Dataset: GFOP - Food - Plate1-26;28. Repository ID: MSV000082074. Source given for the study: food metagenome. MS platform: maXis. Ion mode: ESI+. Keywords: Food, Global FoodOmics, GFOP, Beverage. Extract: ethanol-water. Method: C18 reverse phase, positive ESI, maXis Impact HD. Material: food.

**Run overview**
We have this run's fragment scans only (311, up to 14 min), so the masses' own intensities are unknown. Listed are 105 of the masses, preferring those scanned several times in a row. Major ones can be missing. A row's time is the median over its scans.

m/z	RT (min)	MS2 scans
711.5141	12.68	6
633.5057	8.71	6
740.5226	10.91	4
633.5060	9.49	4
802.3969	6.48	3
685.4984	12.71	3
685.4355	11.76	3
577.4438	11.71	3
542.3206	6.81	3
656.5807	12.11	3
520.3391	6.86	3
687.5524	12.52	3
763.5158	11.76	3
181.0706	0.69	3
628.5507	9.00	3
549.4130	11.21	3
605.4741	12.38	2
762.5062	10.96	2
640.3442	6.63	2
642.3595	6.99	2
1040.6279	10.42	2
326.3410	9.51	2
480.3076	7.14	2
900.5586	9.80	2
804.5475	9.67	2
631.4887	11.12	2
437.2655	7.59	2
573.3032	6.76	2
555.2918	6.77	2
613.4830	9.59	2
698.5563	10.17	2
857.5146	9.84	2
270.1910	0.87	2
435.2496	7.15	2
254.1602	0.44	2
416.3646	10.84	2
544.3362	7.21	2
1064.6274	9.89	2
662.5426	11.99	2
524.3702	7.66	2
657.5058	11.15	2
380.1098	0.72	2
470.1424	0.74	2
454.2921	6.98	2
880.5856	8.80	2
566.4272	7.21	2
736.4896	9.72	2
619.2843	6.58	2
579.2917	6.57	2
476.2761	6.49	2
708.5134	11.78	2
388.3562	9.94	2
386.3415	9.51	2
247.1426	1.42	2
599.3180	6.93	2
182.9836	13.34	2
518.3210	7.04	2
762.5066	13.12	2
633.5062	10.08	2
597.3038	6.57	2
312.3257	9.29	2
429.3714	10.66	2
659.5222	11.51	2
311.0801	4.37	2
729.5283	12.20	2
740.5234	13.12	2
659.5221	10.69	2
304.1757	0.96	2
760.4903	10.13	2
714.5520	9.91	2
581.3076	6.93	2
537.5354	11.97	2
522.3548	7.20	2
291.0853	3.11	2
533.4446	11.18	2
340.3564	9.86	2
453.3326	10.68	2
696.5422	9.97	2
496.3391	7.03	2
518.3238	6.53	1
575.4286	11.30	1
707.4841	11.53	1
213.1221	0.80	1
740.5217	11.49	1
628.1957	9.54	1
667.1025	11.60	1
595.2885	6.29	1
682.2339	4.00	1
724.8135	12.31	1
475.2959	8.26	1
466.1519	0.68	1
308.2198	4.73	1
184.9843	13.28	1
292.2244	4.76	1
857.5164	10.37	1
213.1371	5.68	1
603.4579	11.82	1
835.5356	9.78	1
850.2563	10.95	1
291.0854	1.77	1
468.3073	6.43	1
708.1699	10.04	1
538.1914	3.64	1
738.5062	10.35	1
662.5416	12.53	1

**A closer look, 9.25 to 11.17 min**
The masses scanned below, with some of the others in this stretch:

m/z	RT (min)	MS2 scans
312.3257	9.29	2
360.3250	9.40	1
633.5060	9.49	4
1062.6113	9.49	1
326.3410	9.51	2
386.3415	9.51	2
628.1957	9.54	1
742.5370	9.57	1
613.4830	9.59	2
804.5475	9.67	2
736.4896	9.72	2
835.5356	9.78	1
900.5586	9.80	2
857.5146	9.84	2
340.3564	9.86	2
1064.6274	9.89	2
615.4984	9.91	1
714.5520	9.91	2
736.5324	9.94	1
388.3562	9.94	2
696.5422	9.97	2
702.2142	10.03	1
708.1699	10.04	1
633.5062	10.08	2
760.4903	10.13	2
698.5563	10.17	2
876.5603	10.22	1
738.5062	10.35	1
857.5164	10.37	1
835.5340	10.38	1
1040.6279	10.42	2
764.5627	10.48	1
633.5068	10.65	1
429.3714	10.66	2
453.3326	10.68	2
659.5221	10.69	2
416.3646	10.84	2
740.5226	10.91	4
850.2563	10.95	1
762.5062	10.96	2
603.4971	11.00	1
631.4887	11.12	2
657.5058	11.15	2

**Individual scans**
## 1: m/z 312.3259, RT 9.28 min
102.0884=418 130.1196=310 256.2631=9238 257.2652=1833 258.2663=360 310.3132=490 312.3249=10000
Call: Best ion formula, uncertain: C20H42NO+. This scan alone may not settle the call.

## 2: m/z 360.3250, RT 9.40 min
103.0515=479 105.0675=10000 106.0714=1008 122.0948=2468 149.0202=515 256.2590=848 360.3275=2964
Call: The ion is C24H42NO+. This scan alone may not settle the call. Some main peaks are unassigned, so the spectrum may be mixed.

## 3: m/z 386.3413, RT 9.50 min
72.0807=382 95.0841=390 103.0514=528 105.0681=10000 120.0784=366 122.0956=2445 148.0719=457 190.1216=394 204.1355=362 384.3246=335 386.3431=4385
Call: A weak lead: FA 18:1 amide of phenethylamine, C26H43NO, [M+H]+. Estimated probability 0.52.
Fragment ions:
  105.0681: C8H9+
  122.0956: C8H12N+

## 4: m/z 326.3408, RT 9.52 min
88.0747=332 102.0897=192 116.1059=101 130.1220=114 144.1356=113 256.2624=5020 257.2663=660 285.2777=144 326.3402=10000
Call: Ion C21H44NO+, likely [M+H]+ of C21H43NO; structure open. Estimated probability 1.00. Likely class: Fatty Acyls.
Candidates for C21H43NO [M+H]+, with the chance of each:
  0.16 amylamine-C16:0, CCCCCCCCCCCCCCCC(=O)NCCCCC
  0.10 N-(3-methylbutyl)hexadecanamide, CCCCCCCCCCCCCCCC(=O)NCCC(C)C
  0.06 CCCCCCCCCCCCCCCC(=O)NCC(C)CC (in silico)
  0.68 other
Fragment ions:
  88.0747: C4H10NO+
  256.2624: C16H34NO+ (loss of C5H10)
  326.3402: C21H44NO+ (precursor)

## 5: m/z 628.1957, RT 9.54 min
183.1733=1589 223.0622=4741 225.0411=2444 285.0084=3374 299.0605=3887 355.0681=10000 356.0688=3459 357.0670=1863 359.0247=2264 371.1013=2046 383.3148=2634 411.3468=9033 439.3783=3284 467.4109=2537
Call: Reads as siloxane background ion. Estimated probability 0.95.

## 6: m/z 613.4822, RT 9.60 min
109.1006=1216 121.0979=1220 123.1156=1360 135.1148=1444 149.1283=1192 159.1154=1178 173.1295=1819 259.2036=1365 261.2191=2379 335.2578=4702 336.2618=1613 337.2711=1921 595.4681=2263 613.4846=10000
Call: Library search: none. No confident formula. Mass differences fit H2O to 595.4681. Low-mass fragments fit 159.1154 C12H15+, 135.1148 C10H15+, 123.1156 C9H15+, 109.1006 C8H13+.

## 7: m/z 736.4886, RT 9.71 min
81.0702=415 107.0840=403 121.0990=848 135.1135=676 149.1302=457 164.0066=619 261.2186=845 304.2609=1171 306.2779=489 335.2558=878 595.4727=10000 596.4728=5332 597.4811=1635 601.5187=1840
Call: The ion is C41H71NO8P+.

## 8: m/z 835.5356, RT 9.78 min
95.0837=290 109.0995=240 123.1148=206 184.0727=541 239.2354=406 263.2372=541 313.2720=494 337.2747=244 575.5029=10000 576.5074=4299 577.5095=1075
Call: The ion is C43H80O13P+.

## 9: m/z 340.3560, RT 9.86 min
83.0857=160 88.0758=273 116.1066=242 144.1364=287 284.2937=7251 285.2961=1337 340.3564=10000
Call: Tentatively N-butyloctadecanamide, CCCCCCCCCCCCCCCCCC(=O)NCCCC or a related isomer (C22H45NO, [M+H]+). Estimated probability 0.51.
Candidates for C22H45NO [M+H]+, with the chance of each:
  0.13 N-butyloctadecanamide, CCCCCCCCCCCCCCCCCC(=O)NCCCC
  0.87 other
Fragment ions:
  284.2937: C18H38NO+ (loss of C4H8)
  340.3564: C22H46NO+ (precursor)

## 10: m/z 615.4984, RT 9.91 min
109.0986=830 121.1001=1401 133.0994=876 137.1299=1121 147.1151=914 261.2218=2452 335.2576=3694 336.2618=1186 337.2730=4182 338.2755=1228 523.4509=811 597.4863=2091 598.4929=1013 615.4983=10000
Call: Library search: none. No confident formula. Low-mass fragments fit 147.1151 C11H15+, 133.0994 C10H13+, 121.1001 C9H13+.

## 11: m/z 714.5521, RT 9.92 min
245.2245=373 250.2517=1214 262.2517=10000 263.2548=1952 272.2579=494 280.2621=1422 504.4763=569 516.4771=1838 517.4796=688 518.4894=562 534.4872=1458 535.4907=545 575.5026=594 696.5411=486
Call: A weak lead: HexCer 34:2;O3, C40H75NO9, [M+H]+. Estimated probability 0.53.
Fragment ions:
  250.2517: C17H32N+
  262.2517: C18H32N+
  280.2621: C18H34NO+
  518.4894: C34H64NO2+

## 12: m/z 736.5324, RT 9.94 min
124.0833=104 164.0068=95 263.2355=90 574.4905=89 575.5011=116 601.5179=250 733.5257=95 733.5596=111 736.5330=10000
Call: Elutes with scan 11, and together they fit one molecule, C40H75NO9, as [M+H]+ there and [M+Na]+ here. Going by this scan only: Best ion formula, uncertain: C42H74NO9+. This scan alone may not settle the call.

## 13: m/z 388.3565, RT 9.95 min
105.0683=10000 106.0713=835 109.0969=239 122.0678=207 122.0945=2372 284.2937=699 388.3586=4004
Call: Tentatively N-(2-phenylethyl)octadecanamide, CCCCCCCCCCCCCCCCCC(=O)NCCc1ccccc1 or a related isomer (C26H45NO, [M+H]+). This structure is predicted, not taken from a compound database. Estimated probability 0.67. Likely class: Fatty Acyls.
Fragment ions:
  105.0683: C8H9+
  122.0945: C8H12N+
  284.2937: C18H38NO+

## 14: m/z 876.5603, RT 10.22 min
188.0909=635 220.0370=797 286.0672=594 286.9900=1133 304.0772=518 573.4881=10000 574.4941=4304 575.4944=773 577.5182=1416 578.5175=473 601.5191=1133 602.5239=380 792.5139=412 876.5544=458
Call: Best ion formula, uncertain: C45H83NO13P+. Another ion of the same compound would help confirm this. Estimated probability 0.79.
Fragment ions:
  188.0909: C8H14NO4+
  577.5182: C40H67NO+•
  876.5544: C45H83NO13P+ (precursor)

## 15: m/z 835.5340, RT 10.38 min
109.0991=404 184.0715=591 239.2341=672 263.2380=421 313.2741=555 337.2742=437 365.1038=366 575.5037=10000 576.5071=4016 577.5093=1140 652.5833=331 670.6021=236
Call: The ion is C43H80O13P+. Another ion of the same compound would help confirm this.

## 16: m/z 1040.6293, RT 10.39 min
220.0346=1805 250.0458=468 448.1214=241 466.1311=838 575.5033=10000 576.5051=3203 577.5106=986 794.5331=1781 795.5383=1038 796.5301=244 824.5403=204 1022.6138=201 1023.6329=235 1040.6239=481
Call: Ion C51H95NO18P+, likely [M+H]+ of C51H94NO18P; structure open. Estimated probability 0.82.
Fragment ions:
  220.0346: C7H11NO5P+
  250.0458: C8H13NO6P+
  795.5383: C41H79O14+
  1040.6239: C51H95NO18P+ (precursor)

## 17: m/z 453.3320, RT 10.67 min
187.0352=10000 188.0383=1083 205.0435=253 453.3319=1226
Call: Best ion formula, uncertain: C28H46NaO3+. Estimated probability 0.58.
Candidates for C28H46O3 [M+Na]+, with the chance of each:
  0.11 Cc1c(O)cc2c(c1C=O)OC(C)(CCCC(C)CCCC(C)CCCC(C)C)CC2
  0.10 Cc1cc(O)c(C=O)c2c1OC(C)(CCCC(C)CCCC(C)CCCC(C)C)CC2
  0.06 CC(=O)c1c(O)ccc2c1OC(C)(CCCC(C)CCCC(C)CCCC(C)C)CC2
  0.04 CC(=O)c1cc2c(cc1O)OC(C)(CCCC(C)CCCC(C)CCCC(C)C)CC2
  0.69 other
Fragment ions:
  187.0352: C9H8NaO3+
  453.3319: C28H46NaO3+ (precursor)

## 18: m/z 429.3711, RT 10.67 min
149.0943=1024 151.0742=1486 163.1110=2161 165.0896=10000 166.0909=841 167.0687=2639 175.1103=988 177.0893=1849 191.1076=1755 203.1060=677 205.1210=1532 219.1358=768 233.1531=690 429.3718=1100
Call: Best ion formula, uncertain: C29H49O2+. Estimated probability 0.58.
Fragment ions:
  149.0943: C10H13O+
  151.0742: C9H11O2+
  163.1110: C11H15O+
  165.0896: C10H13O2+
  175.1103: C12H15O+
  177.0893: C11H13O2+
  203.1060: C13H15O2+
  205.1210: C13H17O2+
  219.1358: C14H19O2+
  429.3718: C29H49O2+ (precursor)

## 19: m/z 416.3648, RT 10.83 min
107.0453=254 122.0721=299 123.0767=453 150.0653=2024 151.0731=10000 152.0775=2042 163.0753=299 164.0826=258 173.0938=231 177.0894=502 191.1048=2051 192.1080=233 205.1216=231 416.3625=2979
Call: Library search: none. Formula candidates: C24H51NO2P+, score 0.10.

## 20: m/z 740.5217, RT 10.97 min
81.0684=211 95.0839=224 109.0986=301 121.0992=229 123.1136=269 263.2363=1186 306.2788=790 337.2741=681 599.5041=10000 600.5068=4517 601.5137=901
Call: The ion is C41H75NO8P+.

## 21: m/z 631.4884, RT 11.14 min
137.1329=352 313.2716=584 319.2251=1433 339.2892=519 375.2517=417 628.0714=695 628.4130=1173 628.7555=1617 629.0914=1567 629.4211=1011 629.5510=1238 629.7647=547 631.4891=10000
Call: Best ion formula, uncertain: C37H68NaO6+.

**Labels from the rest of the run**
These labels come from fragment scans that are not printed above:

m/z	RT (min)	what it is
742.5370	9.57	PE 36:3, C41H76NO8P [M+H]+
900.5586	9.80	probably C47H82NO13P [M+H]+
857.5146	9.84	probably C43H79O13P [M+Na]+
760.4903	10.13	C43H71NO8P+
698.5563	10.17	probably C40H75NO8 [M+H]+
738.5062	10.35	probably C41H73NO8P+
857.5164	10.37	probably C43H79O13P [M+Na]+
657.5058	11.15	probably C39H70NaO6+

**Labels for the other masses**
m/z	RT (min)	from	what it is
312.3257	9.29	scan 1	tentatively C20H42NO+
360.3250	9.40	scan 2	probably C24H42NO+ (the spectrum may be mixed)
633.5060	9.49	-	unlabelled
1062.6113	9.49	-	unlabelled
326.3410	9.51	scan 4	probably C21H43NO [M+H]+
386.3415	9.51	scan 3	tentatively FA 18:1 amide of phenethylamine, C26H43NO [M+H]+
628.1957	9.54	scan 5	probably a siloxane background ion
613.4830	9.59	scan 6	unlabelled
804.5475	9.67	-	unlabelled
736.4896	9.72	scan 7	probably C41H71NO8P+
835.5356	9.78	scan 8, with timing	probably [M+H]+ of the molecule that gives 857.5146 (C43H79O13P)
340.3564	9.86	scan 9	tentatively N-butyloctadecanamide or an isomer, C22H45NO [M+H]+
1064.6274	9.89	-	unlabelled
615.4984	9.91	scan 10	unlabelled
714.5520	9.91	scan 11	tentatively HexCer 34:2;O3, C40H75NO9 [M+H]+
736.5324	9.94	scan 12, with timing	tentatively C42H74NO9+, though it may just be [M+Na]+ of the molecule that gives 714.5520 (tentatively HexCer 34:2;O3)
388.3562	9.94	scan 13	tentatively N-(2-phenylethyl)octadecanamide or an isomer, C26H45NO [M+H]+
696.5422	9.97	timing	probably [M+H-H2O]+ of the molecule that gives 714.5520 (tentatively HexCer 34:2;O3)
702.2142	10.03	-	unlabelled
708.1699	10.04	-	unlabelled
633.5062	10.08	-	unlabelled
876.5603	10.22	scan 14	tentatively C45H83NO13P+
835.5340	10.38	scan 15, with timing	probably [M+H]+ of the molecule that gives 857.5164 (C43H79O13P)
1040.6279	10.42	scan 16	probably C51H94NO18P [M+H]+
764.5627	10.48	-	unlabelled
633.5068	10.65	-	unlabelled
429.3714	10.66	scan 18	tentatively C29H49O2+
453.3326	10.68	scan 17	tentatively C28H46NaO3+
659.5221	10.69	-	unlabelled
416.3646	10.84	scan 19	unlabelled
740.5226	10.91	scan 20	probably C41H75NO8P+
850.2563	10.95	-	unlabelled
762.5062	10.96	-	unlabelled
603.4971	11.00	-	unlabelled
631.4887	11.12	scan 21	tentatively C37H68NaO6+

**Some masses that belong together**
- At 9.84 min, 2 masses probably come from one molecule, C43H79O13P: 857.5146 [M+Na]+ and 835.5356 [M+H]+.
- At 9.91 min, 2 masses probably come from one molecule, tentatively HexCer 34:2;O3 (C40H75NO9): 714.5520 [M+H]+ and 696.5422 [M+H-H2O]+.
- At 10.37 min, 2 masses probably come from one molecule, C43H79O13P: 857.5164 [M+Na]+ and 835.5340 [M+H]+.